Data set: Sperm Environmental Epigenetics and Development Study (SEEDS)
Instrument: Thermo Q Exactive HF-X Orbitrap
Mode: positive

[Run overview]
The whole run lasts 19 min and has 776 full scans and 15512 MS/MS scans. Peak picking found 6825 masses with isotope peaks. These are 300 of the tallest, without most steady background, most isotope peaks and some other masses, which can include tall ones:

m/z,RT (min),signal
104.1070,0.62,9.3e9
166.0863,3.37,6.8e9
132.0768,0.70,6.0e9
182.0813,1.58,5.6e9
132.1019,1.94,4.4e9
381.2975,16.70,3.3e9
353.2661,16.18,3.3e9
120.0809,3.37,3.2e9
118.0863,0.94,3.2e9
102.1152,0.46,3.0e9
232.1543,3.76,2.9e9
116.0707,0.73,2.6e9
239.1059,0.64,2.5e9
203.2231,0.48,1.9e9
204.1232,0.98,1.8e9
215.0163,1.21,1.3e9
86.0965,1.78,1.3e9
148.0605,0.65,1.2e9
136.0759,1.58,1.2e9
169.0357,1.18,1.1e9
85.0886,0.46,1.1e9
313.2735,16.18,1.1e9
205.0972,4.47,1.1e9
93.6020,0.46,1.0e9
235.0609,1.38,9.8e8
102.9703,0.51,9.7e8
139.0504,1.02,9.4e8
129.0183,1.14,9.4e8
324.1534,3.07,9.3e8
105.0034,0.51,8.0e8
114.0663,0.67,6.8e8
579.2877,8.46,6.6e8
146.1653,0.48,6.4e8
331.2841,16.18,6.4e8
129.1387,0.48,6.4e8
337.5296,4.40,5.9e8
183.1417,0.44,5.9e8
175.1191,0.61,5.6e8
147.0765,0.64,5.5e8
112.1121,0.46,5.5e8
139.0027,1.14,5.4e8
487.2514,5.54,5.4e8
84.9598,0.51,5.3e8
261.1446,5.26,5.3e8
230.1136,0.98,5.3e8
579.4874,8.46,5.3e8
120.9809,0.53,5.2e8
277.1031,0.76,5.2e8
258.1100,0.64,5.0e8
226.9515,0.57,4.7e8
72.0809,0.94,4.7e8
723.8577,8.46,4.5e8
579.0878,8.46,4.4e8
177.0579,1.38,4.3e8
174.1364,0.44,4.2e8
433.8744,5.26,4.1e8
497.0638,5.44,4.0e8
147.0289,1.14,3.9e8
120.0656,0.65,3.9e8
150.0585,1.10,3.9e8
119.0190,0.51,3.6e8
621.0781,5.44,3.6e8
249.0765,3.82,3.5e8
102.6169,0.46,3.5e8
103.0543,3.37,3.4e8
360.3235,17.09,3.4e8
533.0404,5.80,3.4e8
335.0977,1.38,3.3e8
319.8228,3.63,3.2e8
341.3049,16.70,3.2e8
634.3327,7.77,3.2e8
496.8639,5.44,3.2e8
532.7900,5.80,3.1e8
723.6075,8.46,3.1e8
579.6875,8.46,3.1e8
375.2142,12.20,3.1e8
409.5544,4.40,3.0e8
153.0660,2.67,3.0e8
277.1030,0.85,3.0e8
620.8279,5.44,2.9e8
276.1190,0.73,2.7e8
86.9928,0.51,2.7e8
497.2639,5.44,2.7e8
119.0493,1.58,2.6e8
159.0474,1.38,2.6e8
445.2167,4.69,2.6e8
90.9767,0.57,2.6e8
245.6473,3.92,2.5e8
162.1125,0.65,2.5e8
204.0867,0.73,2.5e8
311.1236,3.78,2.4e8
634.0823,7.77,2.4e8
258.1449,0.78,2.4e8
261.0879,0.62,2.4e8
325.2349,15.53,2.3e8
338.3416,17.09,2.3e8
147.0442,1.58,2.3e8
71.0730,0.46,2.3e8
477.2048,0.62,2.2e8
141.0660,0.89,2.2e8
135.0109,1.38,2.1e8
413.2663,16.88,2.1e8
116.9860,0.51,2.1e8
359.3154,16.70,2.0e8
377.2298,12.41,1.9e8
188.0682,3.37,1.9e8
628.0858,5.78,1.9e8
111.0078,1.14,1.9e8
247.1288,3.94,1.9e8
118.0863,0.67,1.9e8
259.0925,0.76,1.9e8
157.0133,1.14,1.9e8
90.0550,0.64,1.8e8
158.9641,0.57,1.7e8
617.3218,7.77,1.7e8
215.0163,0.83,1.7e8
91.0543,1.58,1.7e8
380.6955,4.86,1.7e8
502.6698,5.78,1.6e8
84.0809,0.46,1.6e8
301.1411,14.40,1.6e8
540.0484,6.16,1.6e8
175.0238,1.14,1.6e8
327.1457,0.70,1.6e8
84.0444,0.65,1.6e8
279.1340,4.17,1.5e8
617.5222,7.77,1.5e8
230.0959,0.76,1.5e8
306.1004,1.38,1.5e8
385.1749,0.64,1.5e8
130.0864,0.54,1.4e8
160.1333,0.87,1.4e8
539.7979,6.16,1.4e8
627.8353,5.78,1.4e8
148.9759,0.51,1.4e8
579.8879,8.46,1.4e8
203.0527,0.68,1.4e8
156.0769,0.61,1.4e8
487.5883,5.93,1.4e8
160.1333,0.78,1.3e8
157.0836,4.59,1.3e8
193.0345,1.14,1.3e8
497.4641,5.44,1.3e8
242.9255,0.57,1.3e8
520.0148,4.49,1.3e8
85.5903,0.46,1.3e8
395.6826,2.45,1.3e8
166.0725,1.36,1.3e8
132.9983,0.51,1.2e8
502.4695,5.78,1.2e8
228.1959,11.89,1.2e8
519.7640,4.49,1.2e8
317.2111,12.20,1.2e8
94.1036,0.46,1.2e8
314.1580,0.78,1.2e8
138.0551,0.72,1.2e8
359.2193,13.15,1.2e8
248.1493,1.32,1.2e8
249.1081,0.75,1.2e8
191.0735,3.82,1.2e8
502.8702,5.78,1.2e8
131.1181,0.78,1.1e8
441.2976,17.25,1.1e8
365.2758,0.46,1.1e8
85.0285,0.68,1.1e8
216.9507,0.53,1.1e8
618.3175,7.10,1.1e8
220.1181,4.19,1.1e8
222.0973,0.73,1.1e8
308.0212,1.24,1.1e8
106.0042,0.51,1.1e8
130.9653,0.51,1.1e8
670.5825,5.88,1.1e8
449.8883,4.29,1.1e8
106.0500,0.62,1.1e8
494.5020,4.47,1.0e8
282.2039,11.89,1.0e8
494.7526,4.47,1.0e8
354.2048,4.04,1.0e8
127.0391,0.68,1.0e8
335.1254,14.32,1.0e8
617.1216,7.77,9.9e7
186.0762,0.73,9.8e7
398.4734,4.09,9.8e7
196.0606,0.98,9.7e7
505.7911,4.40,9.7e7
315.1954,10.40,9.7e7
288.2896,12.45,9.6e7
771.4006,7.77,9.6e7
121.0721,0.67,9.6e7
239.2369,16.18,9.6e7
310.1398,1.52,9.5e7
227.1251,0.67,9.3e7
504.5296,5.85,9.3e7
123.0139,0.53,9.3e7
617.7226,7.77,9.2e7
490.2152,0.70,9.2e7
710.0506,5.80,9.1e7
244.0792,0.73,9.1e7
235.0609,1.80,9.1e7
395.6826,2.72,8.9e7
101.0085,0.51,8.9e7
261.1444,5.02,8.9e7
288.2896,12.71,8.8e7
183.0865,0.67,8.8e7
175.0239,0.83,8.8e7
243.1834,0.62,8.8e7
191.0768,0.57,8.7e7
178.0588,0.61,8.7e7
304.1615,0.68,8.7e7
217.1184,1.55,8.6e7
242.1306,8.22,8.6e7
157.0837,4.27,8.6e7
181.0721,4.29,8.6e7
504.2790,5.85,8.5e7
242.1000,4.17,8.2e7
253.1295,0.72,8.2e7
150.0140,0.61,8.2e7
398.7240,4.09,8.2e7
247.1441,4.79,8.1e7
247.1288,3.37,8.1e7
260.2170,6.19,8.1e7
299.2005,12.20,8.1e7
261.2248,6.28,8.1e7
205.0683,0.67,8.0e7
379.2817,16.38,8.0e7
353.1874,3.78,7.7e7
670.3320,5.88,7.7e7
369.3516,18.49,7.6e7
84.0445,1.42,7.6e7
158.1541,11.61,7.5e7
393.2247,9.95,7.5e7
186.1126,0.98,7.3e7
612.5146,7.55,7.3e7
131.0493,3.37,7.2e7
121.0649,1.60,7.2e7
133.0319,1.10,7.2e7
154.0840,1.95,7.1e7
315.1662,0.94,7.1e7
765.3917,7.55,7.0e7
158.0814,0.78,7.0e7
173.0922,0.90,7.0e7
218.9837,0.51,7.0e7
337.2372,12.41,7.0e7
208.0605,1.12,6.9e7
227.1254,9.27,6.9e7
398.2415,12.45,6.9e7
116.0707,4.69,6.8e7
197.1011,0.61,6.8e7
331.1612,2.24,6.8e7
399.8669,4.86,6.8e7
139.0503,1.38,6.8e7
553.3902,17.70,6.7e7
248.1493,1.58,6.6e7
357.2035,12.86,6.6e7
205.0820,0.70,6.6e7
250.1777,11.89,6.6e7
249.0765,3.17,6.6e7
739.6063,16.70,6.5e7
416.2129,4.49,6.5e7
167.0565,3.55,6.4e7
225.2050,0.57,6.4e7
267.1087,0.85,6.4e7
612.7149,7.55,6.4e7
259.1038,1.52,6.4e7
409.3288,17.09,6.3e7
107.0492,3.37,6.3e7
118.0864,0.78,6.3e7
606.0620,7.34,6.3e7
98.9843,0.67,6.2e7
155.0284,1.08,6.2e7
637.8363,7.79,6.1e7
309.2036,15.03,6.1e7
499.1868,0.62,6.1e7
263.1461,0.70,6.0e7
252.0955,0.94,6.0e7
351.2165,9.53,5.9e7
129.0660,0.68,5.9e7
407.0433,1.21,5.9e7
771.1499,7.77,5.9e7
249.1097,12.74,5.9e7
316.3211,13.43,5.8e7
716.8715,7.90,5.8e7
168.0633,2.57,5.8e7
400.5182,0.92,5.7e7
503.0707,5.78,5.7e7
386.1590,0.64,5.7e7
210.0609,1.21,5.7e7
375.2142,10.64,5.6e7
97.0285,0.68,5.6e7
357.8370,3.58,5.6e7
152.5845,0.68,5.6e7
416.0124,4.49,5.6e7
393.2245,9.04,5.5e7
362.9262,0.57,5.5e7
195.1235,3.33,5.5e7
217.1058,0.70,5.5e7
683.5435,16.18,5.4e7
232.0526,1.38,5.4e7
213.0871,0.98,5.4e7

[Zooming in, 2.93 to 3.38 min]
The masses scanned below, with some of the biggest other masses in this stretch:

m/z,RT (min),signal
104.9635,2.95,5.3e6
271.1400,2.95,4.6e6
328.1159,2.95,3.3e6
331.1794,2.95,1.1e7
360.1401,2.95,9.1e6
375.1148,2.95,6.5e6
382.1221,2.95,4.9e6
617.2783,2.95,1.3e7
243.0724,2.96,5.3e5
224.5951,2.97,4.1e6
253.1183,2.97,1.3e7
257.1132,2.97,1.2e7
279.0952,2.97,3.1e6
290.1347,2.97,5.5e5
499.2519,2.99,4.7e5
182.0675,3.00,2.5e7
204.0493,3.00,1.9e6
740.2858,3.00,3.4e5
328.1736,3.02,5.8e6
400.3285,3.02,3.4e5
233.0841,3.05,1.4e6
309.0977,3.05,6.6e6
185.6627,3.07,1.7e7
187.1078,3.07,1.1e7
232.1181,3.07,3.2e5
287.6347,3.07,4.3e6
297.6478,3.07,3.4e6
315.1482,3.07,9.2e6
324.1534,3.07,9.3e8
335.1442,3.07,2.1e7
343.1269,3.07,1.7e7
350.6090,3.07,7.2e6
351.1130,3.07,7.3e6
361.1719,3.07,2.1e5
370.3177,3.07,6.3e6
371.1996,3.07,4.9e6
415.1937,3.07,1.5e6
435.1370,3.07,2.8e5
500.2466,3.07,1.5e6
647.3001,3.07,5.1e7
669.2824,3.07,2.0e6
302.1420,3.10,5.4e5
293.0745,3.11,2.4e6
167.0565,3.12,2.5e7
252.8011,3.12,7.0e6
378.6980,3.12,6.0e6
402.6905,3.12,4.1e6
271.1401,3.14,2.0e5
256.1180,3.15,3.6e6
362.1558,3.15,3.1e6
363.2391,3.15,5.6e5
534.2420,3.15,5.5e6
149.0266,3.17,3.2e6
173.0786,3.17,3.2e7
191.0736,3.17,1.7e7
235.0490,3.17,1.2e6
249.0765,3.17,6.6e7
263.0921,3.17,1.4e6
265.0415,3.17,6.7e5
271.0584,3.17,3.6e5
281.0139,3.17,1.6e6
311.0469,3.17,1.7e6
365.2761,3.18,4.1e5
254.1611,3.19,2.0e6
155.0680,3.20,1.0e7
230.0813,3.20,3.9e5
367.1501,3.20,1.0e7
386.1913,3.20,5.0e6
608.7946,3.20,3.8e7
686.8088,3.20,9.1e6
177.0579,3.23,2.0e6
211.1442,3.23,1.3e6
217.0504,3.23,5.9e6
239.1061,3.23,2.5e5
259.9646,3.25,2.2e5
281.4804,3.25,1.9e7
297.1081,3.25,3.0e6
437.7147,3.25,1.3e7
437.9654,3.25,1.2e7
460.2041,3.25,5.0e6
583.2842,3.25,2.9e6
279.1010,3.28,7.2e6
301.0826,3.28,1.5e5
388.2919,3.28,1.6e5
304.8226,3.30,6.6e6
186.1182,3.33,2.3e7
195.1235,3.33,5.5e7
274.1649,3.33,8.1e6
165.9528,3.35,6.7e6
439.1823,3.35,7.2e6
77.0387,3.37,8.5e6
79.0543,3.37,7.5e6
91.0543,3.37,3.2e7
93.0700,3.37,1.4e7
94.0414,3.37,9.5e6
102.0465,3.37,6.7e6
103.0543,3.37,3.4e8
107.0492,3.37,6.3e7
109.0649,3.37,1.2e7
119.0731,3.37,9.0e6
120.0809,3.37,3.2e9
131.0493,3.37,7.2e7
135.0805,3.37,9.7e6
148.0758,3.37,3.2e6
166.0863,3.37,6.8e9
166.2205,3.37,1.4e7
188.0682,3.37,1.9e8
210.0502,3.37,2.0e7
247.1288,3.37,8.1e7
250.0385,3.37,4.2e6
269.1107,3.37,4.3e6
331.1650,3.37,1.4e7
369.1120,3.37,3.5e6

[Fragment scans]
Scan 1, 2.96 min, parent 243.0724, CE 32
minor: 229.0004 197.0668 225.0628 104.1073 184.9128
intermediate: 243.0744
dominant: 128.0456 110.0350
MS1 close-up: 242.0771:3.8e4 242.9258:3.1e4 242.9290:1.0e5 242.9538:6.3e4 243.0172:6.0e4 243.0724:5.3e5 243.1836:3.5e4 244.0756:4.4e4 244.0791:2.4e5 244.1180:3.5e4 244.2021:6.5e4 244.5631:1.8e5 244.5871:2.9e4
Composition C8H11N4O5+; not identified further. Likely class: Carboxylic acids and derivatives.
Assigned peaks: 243.0744 precursor | 197.0668 C7H9N4O3+ | 128.0456 C4H6N3O2+ | 110.0350 C4H4N3O+

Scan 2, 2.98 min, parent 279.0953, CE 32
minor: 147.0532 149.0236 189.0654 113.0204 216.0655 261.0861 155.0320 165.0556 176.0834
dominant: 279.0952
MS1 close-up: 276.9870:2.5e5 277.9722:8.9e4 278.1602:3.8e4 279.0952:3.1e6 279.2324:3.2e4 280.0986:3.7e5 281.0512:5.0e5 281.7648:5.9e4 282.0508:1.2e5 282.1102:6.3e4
Ion C11H16N2NaO5+, likely [M+Na]+ of C11H16N2O5; structure open.
Possible structures for C11H16N2O5 [M+Na]+ (probability): 0.34 1-(beta-Ribofuranosyl)-1,4-dihydronicotinamide, NC(=O)C1=CN(C2OC(CO)C(O)C2O)C=CC1 | 0.16 O=C(NC1OC(CO)C(O)C1O)C1C=NC=CC1 | 0.12 NC(=O)C1(C2OC(CO)C(O)C2O)C=CC=CN1 | 0.38 something else
Assigned peaks: 279.0952 precursor | 189.0654 C10H9N2O2+ | 165.0556 C9H9O3+ | 155.0320 C5H8NaO4+ | 149.0236 C8H5O3+ | 147.0532 C6H8N2NaO+ | 113.0204 C3H6NaO3+

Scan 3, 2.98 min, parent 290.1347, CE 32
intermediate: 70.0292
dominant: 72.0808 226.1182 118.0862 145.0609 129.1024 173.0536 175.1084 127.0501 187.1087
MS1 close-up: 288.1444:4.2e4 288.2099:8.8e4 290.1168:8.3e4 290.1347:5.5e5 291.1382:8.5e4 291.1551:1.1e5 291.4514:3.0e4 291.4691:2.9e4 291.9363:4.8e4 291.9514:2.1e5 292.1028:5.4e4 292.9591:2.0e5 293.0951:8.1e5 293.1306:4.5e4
Ion C11H20N3O6+, likely [M+H]+ of C11H19N3O6; structure open.
Possible structures for C11H19N3O6 [M+H]+ (probability): 0.14 Asp-Gly-Val, CC(C)C(NC(=O)CNC(=O)C(N)CC(=O)O)C(=O)O | 0.04 CC(C)C(NC(=O)CNC(=O)CC(N)C(=O)O)C(=O)O (in silico) | 0.82 something else
Assigned peaks: 226.1182 C10H16N3O3+ | 187.1087 C8H15N2O3+ | 175.1084 C7H15N2O3+ | 145.0609 C5H9N2O3+ | 129.1024 C6H13N2O+ | 127.0501 C5H7N2O2+ | 118.0862 C5H12NO2+ | 72.0808 C4H10N+ | 70.0292 C3H4NO+

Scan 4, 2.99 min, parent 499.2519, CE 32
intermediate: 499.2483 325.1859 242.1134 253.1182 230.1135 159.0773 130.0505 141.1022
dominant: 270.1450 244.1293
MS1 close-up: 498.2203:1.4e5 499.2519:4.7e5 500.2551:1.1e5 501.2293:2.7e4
Fragments with one fitting formula: 141.1022 C7H13N2O+, 130.0505 C5H8NO3+. Candidate ion formulas, none certain: C21H35N6O8+, score 0.42. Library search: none.

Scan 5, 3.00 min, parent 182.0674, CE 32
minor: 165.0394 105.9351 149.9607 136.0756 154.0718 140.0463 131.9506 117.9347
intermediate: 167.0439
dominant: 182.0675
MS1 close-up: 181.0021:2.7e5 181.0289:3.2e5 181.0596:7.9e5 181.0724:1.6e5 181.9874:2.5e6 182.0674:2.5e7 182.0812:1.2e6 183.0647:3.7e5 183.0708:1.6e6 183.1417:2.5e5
Ion C6H8N5O2+, likely [M+H]+ of C6H7N5O2; structure open. Likely class: Imidazopyrimidines.
Possible structures for C6H7N5O2 [M+H]+ (probability): 0.07 2-imino-7-methyl-3H-purine-6,8-diol, Cn1c(=O)[nH]c2[nH]c(N)nc(=O)c21 | 0.04 2-amino-8-methoxy-1,7-dihydropurin-6-one, COc1nc2nc(N)[nH]c(=O)c2[nH]1 | 0.89 something else
Assigned peaks: 182.0675 precursor | 167.0439 C5H5N5O2+• | 154.0718 C5H8N5O+ | 140.0463 C5H6N3O2+

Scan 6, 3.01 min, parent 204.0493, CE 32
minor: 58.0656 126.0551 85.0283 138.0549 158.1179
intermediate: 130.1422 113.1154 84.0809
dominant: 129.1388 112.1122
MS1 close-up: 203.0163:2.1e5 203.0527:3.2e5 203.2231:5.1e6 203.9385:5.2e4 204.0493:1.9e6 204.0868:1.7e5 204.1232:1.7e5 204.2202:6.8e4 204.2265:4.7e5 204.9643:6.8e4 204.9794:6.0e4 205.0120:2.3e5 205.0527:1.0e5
Appears at about the same time as scan 5, and together they fit one molecule, C6H7N5O2, as [M+H]+ there and [M+Na]+ here. So this ion is probably C6H7N5NaO2+.

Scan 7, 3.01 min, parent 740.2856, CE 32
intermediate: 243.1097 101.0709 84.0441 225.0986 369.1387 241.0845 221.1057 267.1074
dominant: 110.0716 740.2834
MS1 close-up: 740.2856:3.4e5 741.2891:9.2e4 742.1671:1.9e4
Ion C29H42N9O14+, likely [M+H]+ of C29H41N9O14; structure open. Likely class: Polypeptides.
Possible structures for C29H41N9O14 [M+H]+ (probability): 0.15 NC(=O)CCC(NC(=O)C(CCC(=O)O)NC(=O)C1CCC(=O)N1)C(=O)NC(CCC(=O)O)C(=O)NC(Cc1cnc[nH]1)C(=O)NC(CO)C(=O)O (in silico) | 0.85 something else
Assigned peaks: 740.2834 precursor | 267.1074 C10H19O8+ | 225.0986 C9H13N4O3+ | 110.0716 C5H8N3+ | 101.0709 C4H9N2O+ | 84.0441 C4H6NO+

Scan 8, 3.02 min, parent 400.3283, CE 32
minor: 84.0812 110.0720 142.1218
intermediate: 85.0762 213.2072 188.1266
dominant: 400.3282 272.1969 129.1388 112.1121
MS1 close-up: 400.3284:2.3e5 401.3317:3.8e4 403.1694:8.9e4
Candidate ion formulas, none certain: C20H42N5O3+, score 0.89. If right, neutral C20H41N5O3, [M+H]+. If C20H42N5O3+: assigned ions: 272.1969 C13H26N3O3+, 213.2072 C11H25N4+, 129.1388 C7H17N2+, 112.1121 C7H14N+, 110.0720 C5H8N3+, 85.0762 C4H9N2+, 84.0812 C5H10N+. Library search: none.

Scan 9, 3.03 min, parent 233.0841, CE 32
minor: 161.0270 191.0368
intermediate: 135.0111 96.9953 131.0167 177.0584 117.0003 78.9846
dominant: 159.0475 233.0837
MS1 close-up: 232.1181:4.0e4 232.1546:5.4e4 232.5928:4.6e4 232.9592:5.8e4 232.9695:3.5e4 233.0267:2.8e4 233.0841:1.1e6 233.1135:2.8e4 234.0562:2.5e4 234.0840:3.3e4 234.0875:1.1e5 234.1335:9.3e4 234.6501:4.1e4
Best ion formula, uncertain: C10H17O4S+.
Assigned peaks: 233.0837 precursor | 191.0368 C7H11O4S+ | 177.0584 C7H13O3S+ | 161.0270 C6H9O3S+ | 159.0475 C7H11O2S+ | 135.0111 C4H7O3S+ | 131.0167 C5H7O2S+ | 117.0003 C4H5O2S+ | 96.9953 CH5O3S+ | 78.9846 CH3O2S+

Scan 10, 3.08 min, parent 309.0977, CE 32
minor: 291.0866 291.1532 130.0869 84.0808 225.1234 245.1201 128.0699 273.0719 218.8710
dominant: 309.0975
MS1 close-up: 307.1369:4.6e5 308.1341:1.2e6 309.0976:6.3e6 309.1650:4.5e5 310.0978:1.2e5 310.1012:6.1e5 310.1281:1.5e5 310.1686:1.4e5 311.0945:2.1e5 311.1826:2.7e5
Precursor loses H2O to 291.0866. Fragments with one fitting formula: 130.0869 C6H12NO2+, 84.0808 C5H10N+. Commonly read as 84.0808 (lysine or pipecolate immonium), though other structures fit. Formula: undetermined. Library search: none.

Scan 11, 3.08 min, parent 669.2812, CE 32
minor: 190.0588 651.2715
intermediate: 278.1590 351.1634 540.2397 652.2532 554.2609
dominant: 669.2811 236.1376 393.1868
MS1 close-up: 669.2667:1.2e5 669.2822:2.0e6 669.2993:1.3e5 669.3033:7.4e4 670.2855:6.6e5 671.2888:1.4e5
Ion C25H42N8NaO12+, likely [M+Na]+ of C25H42N8O12; structure open.
Assigned peaks: 669.2811 precursor | 651.2715 C25H40N8NaO11+ | 540.2397 C20H35N7NaO9+ | 278.1590 C11H21N5NaO2+ | 236.1376 C10H19N3NaO2+ | 190.0588 C7H9N3NaO2+

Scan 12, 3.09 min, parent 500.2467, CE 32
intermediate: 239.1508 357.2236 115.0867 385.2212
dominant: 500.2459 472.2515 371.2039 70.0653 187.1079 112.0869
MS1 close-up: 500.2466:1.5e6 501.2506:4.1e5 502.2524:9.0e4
Precursor loses CO to 472.2515, C5H7NO3 to 371.2039. Fragments with one fitting formula: 115.0867 C5H11N2O+, 112.0869 C5H10N3+, 70.0653 C4H8N+. Commonly read as 70.0653 (proline immonium), though other structures fit. Formula: undetermined. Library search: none.

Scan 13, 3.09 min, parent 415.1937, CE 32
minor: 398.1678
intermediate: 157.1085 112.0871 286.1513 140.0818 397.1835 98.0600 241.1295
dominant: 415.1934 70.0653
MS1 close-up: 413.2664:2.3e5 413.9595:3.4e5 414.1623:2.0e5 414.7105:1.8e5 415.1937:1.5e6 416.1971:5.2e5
Ion C16H27N6O7+, likely [M+H]+ of C16H26N6O7; structure open.
Assigned peaks: 415.1934 precursor | 398.1678 C16H24N5O7+ | 397.1835 C16H25N6O6+ | 286.1513 C11H20N5O4+ | 241.1295 C10H17N4O3+ | 157.1085 C6H13N4O+ | 140.0818 C6H10N3O+ | 112.0871 C5H10N3+ | 98.0600 C5H8NO+ | 70.0653 C4H8N+

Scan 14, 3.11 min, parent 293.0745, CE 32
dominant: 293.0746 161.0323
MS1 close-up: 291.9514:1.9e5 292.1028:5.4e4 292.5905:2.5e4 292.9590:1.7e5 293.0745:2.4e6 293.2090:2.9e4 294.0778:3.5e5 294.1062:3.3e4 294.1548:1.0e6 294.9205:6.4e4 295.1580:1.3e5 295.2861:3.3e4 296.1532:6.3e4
Ion C11H14N2NaO6+, likely [M+Na]+ of C11H14N2O6; structure open.
Assigned peaks: 293.0746 precursor | 161.0323 C6H6N2NaO2+

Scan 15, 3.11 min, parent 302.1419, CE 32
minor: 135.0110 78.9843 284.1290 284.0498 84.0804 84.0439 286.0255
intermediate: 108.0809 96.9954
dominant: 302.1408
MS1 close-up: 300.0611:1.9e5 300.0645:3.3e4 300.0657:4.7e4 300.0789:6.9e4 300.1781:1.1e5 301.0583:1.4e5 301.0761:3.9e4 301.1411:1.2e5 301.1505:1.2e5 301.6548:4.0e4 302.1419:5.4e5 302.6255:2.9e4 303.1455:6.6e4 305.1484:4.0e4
Candidate ion formulas, none certain: C14H24NO4S+, score 0.76. If right, neutral C14H23NO4S, [M+H]+. If C14H24NO4S+: peaks explained: 135.0110 C4H7O3S+, 108.0809 C7H10N+, 96.9954 CH5O3S+, 84.0804 C5H10N+, 84.0439 C4H6NO+, 78.9843 CH3O2S+. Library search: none.

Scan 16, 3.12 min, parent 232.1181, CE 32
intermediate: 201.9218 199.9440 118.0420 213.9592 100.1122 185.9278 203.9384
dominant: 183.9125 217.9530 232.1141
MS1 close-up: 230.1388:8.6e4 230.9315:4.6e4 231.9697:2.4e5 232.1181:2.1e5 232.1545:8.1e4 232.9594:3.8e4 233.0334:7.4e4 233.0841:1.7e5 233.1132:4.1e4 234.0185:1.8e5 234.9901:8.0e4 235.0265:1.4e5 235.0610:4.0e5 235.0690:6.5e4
Fragments with one fitting formula: 100.1122 C6H14N+. Formula: undetermined. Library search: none. The spectrum may be mixed.

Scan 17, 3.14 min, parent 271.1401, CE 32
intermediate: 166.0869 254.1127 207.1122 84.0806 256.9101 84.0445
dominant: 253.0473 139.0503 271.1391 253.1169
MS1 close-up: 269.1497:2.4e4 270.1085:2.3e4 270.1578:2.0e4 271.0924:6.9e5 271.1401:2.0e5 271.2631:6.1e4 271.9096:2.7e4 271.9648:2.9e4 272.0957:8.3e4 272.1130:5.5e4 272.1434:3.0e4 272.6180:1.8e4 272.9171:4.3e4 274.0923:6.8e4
Composition C11H19N4O4+; not identified further. This scan alone may not settle the call. The spectrum may be mixed.

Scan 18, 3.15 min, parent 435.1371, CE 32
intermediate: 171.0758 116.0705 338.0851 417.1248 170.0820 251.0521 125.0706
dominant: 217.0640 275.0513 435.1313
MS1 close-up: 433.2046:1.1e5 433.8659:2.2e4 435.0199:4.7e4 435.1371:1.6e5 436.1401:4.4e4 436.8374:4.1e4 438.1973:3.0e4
Fragments with one fitting formula: 125.0706 C6H9N2O+, 116.0705 C5H10NO2+. Formula: undetermined. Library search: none.

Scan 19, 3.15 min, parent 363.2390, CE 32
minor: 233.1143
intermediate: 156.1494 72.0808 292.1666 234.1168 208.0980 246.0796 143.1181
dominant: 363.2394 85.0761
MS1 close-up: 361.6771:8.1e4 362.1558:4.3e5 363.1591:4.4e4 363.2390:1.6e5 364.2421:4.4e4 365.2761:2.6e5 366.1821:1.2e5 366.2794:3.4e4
Fragments with one fitting formula: 156.1494 C8H18N3+, 143.1181 C7H15N2O+, 85.0761 C4H9N2+, 72.0808 C4H10N+. Candidate ion formulas, none certain: C19H31N4O3+, score 0.30. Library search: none.

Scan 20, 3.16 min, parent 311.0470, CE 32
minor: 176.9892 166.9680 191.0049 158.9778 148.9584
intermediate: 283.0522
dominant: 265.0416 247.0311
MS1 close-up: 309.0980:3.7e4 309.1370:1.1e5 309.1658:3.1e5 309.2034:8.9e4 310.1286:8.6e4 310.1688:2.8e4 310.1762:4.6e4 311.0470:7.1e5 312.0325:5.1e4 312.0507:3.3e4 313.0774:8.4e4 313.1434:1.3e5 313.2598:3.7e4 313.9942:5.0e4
Precursor loses CO to 283.0522, CH2O2 to 265.0416, CH2O2 + H2O to 247.0311. Candidate ion formulas, none certain: C17H12O4P+, score 0.23. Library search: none.

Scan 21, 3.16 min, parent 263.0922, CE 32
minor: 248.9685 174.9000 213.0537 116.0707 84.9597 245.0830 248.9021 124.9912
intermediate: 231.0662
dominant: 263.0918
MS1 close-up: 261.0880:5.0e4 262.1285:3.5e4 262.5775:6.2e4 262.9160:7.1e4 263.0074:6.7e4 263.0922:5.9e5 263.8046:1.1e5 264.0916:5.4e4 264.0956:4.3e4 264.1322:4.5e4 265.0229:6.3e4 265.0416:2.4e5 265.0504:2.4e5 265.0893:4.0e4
Precursor loses CH4O to 231.0662. Fragments with one fitting formula: 116.0707 C5H10NO2+. Formula: undetermined. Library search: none.

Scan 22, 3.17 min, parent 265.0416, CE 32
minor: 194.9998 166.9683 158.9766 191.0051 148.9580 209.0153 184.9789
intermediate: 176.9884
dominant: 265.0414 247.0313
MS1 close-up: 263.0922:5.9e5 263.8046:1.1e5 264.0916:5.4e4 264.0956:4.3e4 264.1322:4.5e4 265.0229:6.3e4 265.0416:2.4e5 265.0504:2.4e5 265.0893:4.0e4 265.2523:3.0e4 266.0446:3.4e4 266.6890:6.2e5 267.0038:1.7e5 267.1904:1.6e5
Likely metal adduct ion. The spectrum may be mixed.

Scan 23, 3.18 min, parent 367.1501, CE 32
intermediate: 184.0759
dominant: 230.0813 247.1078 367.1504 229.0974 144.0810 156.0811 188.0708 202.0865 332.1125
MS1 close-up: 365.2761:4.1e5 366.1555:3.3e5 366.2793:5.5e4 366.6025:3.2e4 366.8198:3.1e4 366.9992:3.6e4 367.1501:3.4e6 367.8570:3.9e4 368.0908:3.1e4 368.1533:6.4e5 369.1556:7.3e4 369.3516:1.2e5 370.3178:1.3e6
Precursor loses H2O + NH3 to 332.1125. Candidate ion formulas, none certain: C17H23N2O7+, score 0.93. If right, neutral C17H22N2O7, [M+H]+. If C17H23N2O7+: assigned ions: 332.1125 C17H18NO6+, 247.1078 C13H15N2O3+, 230.0813 C13H12NO3+, 229.0974 C13H13N2O2+, 202.0865 C12H12NO2+, 188.0708 C11H10NO2+, 184.0759 C12H10NO+, 156.0811 C11H10N+, 144.0810 C10H10N+. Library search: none.

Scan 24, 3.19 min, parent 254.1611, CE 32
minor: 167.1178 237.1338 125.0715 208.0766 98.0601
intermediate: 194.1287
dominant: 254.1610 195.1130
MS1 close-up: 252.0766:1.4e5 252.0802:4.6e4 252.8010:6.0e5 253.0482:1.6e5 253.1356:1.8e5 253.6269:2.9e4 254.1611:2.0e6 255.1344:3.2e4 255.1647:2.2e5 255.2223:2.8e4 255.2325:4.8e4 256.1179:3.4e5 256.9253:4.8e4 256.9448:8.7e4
Tentatively Verpacamide A, NC(N)=NCCCC1NC(=O)C2CCCN2C1=O or a related isomer (C11H19N5O2, [M+H]+). Likely class: Carboxylic acids and derivatives.
Assigned peaks: 254.1610 precursor | 195.1130 C10H15N2O2+ | 194.1287 C10H16N3O+ | 167.1178 C9H15N2O+

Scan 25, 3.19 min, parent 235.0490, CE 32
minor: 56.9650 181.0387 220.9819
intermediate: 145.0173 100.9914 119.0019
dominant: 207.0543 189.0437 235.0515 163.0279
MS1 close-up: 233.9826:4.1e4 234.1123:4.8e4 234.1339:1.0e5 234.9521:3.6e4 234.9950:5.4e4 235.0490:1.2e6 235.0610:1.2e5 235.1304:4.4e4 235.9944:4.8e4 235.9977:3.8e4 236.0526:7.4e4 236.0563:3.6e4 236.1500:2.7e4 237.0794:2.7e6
Likely metal adduct ion.

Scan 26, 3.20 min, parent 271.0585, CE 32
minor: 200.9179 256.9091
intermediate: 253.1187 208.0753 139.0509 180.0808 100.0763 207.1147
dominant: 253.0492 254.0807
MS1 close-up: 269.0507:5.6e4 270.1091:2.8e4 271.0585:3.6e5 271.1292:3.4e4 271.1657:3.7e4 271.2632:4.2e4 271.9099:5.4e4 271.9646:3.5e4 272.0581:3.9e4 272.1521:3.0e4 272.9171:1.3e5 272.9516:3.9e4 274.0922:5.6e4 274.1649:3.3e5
Precursor loses H2O to 253.0492. Fragments with one fitting formula: 100.0763 C5H10NO+. Formula: undetermined. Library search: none.

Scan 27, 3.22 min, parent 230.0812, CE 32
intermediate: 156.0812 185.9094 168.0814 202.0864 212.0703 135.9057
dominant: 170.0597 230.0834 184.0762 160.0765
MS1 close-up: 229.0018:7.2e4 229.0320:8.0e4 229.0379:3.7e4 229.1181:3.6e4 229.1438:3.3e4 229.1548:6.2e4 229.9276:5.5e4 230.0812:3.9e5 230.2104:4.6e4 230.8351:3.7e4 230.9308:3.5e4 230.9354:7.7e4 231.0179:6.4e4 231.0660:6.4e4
Precursor loses CO to 202.0864, CH2O2 to 184.0762, C2H4O2 to 170.0597, C2H2O3 to 156.0812. Fragments with one fitting formula: 168.0814 C12H10N+, 156.0812 C11H10N+. Formula: undetermined. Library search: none.

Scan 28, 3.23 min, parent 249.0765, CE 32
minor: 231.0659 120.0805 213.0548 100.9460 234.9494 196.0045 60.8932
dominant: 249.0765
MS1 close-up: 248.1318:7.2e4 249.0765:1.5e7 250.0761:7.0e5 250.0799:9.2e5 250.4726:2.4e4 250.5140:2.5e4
Precursor loses H2O to 231.0659, 2 H2O to 213.0548. Fragments with one fitting formula: 120.0805 C8H10N+. Commonly read as 120.0805 (phenylalanine immonium), though other structures fit. Formula: undetermined. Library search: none.

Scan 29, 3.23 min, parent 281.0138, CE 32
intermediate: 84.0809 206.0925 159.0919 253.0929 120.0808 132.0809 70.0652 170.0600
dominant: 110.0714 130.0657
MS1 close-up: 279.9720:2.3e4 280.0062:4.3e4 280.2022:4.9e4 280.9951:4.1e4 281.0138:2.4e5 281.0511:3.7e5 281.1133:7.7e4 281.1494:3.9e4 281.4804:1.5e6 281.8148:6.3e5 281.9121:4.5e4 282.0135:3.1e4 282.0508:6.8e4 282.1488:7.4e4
Likely inorganic or metal-containing ion. This scan alone may not settle the call. The spectrum may be mixed.

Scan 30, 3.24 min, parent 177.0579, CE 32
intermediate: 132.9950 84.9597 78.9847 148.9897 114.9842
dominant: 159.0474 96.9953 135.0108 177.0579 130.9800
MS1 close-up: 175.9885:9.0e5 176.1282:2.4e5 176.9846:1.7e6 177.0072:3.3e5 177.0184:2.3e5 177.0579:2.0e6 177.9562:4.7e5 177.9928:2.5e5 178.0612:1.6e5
Best ion formula, uncertain: C7H13O3S+. This scan alone may not settle the call. The spectrum may be mixed.
Assigned peaks: 177.0579 precursor | 159.0474 C7H11O2S+ | 135.0108 C4H7O3S+ | 132.9950 C4H5O3S+ | 114.9842 C4H3O2S+ | 96.9953 CH5O3S+ | 78.9847 CH3O2S+

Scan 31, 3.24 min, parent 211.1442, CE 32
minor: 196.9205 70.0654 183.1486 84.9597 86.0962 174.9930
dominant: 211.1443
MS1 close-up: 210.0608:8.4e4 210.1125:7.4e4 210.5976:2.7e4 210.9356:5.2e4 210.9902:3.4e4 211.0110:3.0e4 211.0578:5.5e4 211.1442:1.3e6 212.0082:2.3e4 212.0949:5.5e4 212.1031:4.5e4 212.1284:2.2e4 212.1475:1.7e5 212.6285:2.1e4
Composition C11H19N2O2+; not identified further.

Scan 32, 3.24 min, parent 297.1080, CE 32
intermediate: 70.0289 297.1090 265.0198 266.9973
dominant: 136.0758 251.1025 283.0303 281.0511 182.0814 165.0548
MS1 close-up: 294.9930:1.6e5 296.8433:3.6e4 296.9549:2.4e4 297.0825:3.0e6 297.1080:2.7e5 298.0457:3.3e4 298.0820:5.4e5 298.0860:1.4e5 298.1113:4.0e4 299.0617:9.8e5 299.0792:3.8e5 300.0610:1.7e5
Likely siloxane background ion. The spectrum may be mixed.

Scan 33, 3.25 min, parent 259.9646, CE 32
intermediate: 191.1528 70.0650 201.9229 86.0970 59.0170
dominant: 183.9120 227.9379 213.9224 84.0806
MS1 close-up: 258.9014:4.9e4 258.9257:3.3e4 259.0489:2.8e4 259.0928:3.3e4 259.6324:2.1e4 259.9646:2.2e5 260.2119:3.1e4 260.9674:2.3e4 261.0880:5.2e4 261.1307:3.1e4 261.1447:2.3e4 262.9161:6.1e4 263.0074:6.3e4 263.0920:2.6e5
Likely inorganic or metal-containing ion.

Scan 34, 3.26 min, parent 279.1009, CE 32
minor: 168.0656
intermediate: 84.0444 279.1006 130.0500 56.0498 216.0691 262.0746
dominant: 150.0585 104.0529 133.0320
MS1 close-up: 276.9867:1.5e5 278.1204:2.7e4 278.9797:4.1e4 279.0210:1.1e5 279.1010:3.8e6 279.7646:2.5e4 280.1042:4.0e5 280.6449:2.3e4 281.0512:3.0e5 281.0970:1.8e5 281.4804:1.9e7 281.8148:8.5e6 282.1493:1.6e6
[M+H]+ of gamma-Glutamylmethionine (C10H18N2O5S); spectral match. CSCCC(N=C(O)CCC(N)C(=O)O)C(=O)O Stereochemistry is not determined. (Organic acids and derivatives / Carboxylic acids and derivatives).
Assigned peaks: 279.1006 precursor | 262.0746 C10H16NO5S+ | 216.0691 C9H14NO3S+ | 168.0656 C8H10NO3+ | 150.0585 C5H12NO2S+ | 133.0320 C5H9O2S+ | 130.0500 C5H8NO3+ | 104.0529 C4H10NS+ | 84.0444 C4H6NO+ | 56.0498 C3H6N+

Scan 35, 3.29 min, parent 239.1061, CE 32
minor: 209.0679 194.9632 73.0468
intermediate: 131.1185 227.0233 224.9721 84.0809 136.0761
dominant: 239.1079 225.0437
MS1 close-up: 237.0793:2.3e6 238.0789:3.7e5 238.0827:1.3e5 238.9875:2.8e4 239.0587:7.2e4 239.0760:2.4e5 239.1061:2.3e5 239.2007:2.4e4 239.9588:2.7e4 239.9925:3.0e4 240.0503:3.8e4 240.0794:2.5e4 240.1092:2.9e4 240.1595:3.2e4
Fragments with one fitting formula: 131.1185 C6H15N2O+, 84.0809 C5H10N+. Commonly read as 84.0809 (lysine or pipecolate immonium), though other structures fit. Formula: undetermined. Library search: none. The spectrum may be mixed.

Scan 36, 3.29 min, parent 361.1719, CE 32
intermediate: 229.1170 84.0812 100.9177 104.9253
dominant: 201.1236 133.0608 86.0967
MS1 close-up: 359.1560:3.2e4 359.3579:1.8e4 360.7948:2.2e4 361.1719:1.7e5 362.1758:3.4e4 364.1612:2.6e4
Ion C14H25N4O7+, likely [M+H]+ of C14H24N4O7; structure open. Likely class: Polypeptides.
Possible structures for C14H24N4O7 [M+H]+ (probability): 0.15 Asp-Leu-Asn, CC(C)CC(NC(=O)C(N)CC(=O)O)C(=O)NC(CC(N)=O)C(=O)O | 0.85 something else
Assigned peaks: 201.1236 C9H17N2O3+ | 133.0608 C4H9N2O3+ | 86.0967 C5H12N+ | 84.0812 C5H10N+

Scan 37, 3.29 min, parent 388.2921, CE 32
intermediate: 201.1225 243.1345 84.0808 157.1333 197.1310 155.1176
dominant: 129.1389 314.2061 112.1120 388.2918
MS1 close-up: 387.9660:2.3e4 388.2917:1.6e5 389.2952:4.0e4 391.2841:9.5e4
Best ion formula, uncertain: C18H38N5O4+. The call may need more than this one scan.
Assigned peaks: 388.2918 precursor | 243.1345 C11H19N2O4+ | 157.1333 C8H17N2O+ | 155.1176 C8H15N2O+ | 129.1389 C7H17N2+ | 112.1120 C7H14N+ | 84.0808 C5H10N+

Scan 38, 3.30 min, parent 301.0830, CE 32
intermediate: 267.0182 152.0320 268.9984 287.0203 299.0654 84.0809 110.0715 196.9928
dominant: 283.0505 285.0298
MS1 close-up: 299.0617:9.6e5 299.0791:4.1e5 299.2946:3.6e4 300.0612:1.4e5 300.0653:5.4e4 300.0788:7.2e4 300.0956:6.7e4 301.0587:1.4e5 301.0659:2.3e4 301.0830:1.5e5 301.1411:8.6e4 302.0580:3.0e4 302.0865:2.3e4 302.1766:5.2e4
Comes out with scan 34, and together they fit one molecule, C10H18N2O5S, as [M+H]+ there and [M+Na]+ here. The ion is then C10H18N2NaO5S+.

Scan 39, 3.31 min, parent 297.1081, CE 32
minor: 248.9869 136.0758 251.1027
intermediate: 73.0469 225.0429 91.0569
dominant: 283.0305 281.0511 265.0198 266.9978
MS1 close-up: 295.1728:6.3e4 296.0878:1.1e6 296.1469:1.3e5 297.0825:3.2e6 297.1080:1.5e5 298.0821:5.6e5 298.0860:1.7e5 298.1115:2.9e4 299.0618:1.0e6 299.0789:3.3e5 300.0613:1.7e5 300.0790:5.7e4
Likely siloxane background ion. The spectrum may be mixed.

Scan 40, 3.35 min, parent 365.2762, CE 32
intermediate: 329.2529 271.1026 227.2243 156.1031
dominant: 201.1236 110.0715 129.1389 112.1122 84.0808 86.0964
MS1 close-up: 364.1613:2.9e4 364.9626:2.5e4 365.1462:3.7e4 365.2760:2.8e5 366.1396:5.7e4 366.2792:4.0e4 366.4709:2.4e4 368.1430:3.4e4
Ion C16H37N4O5+, likely [M+H]+ of C16H36N4O5; structure open. Likely class: Organooxygen compounds. This scan alone may not settle the call.
Assigned peaks: 129.1389 C7H17N2+ | 112.1122 C7H14N+ | 110.0715 C5H8N3+ | 86.0964 C5H12N+ | 84.0808 C5H10N+

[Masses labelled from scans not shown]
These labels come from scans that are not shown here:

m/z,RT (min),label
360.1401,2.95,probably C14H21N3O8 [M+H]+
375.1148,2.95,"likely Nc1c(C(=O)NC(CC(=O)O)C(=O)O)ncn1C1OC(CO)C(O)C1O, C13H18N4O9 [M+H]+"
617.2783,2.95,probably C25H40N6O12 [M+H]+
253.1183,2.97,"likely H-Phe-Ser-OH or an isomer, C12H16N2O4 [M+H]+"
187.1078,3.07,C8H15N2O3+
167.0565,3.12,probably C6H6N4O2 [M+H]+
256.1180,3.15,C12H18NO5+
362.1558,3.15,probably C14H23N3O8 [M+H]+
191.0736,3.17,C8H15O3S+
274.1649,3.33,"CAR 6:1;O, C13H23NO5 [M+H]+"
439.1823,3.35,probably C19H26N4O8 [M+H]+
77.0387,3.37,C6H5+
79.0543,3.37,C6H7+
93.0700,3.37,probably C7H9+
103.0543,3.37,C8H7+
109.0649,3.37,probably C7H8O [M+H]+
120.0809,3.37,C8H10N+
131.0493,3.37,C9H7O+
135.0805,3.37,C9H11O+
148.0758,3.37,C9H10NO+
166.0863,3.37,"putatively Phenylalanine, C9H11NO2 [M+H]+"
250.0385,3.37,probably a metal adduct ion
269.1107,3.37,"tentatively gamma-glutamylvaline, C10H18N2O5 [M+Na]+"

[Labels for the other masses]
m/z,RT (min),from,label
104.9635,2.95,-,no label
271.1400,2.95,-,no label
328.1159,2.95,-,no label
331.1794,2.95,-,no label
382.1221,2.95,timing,probably [M+Na]+ of the molecule that gives 360.1401 (C14H21N3O8)
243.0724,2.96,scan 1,C8H11N4O5+
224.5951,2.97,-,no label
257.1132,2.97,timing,probably [M+H]+ of the molecule that gives 279.0952 (C11H16N2O5)
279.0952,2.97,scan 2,probably C11H16N2O5 [M+Na]+
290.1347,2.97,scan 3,probably C11H19N3O6 [M+H]+
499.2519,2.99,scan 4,no label
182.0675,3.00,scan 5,probably C6H7N5O2 [M+H]+
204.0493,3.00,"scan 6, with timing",probably [M+Na]+ of the molecule that gives 182.0675 (C6H7N5O2)
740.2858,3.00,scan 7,probably C29H41N9O14 [M+H]+
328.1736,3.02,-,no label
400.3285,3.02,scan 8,no label
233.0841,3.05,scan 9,tentatively C10H17O4S+
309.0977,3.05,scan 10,no label
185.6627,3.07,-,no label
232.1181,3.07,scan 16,no label
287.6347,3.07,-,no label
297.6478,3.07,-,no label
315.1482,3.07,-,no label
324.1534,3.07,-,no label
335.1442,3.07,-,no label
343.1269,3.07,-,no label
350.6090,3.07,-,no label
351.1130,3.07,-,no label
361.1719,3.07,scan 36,probably C14H24N4O7 [M+H]+
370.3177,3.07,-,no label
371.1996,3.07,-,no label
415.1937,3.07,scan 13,probably C16H26N6O7 [M+H]+
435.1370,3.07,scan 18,no label
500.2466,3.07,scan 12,no label
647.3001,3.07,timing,probably [M+H]+ of the molecule that gives 669.2824 (C25H42N8O12)
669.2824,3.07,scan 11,probably C25H42N8O12 [M+Na]+
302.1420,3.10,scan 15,no label
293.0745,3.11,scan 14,probably C11H14N2O6 [M+Na]+
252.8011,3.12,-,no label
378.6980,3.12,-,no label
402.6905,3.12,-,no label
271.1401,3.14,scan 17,probably C11H19N4O4+ (the spectrum may be mixed)
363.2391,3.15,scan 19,no label
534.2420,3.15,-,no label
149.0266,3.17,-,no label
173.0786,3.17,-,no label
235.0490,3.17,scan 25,probably a metal adduct ion
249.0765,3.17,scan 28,no label
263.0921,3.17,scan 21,no label
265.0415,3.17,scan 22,probably a metal adduct ion
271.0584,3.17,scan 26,no label
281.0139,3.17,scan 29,probably an inorganic or metal-containing ion
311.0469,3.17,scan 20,no label
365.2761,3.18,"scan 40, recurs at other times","probably C16H36N4O5 [M+H]+ (perhaps background, or a peak's tail)"
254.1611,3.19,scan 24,"tentatively Verpacamide A or an isomer, C11H19N5O2 [M+H]+"
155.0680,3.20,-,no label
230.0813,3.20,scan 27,no label
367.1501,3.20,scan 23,no label
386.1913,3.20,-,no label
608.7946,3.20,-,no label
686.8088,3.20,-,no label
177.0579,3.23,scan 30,tentatively C7H13O3S+ (the spectrum may be mixed)
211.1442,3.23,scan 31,probably C11H19N2O2+
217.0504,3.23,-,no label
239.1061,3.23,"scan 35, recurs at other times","no label (perhaps background, or a peak's tail)"
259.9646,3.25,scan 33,probably an inorganic or metal-containing ion
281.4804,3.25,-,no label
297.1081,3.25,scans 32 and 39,probably a siloxane background ion
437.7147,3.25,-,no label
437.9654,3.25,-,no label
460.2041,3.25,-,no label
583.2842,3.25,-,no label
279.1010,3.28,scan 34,"putatively gamma-Glutamylmethionine, C10H18N2O5S [M+H]+"
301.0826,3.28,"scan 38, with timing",probably [M+Na]+ of the molecule that gives 279.1010 (putatively gamma-Glutamylmethionine)
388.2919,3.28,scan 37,tentatively C18H38N5O4+
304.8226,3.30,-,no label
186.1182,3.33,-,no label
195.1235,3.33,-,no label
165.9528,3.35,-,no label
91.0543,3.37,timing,probably [M+H-H2O]+ of the molecule that gives 109.0649 (C7H8O)
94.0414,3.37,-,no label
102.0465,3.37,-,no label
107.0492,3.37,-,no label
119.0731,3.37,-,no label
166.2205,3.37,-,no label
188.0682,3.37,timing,probably [M+Na]+ of the molecule that gives 166.0863 (putatively Phenylalanine)
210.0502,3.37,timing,probably [M+2Na-H]+ of the molecule that gives 166.0863 (putatively Phenylalanine)
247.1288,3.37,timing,probably [M+H]+ of the molecule that gives 269.1107 (tentatively gamma-glutamylvaline)
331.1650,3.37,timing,probably [2M+H]+ of the molecule that gives 166.0863 (putatively Phenylalanine)
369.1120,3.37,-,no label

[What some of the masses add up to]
- At 2.95 min, 2 masses probably come from one molecule, C14H21N3O8: 360.1401 [M+H]+ and 382.1221 [M+Na]+.
- At 2.97 min, 2 masses probably come from one molecule, C11H16N2O5: 279.0952 [M+Na]+ and 257.1132 [M+H]+.
- At 3.00 min, 2 masses probably come from one molecule, C6H7N5O2: 182.0675 [M+H]+ and 204.0493 [M+Na]+.
- At 3.07 min, 2 masses probably come from one molecule, C25H42N8O12: 669.2824 [M+Na]+ and 647.3001 [M+H]+.
- At 3.28 min, 2 masses probably come from one molecule, putatively gamma-Glutamylmethionine (C10H18N2O5S): 279.1010 [M+H]+ and 301.0826 [M+Na]+.
- At 3.37 min, 4 masses probably come from one molecule, putatively Phenylalanine (C9H11NO2): 166.0863 [M+H]+, 188.0682 [M+Na]+, 210.0502 [M+2Na-H]+ and 331.1650 [2M+H]+.
- At 3.37 min, 2 masses probably come from one molecule, tentatively gamma-glutamylvaline (C10H18N2O5): 269.1107 [M+Na]+ and 247.1288 [M+H]+.
- At 3.37 min, 2 masses probably come from one molecule, C7H8O: 109.0649 [M+H]+ and 91.0543 [M+H-H2O]+.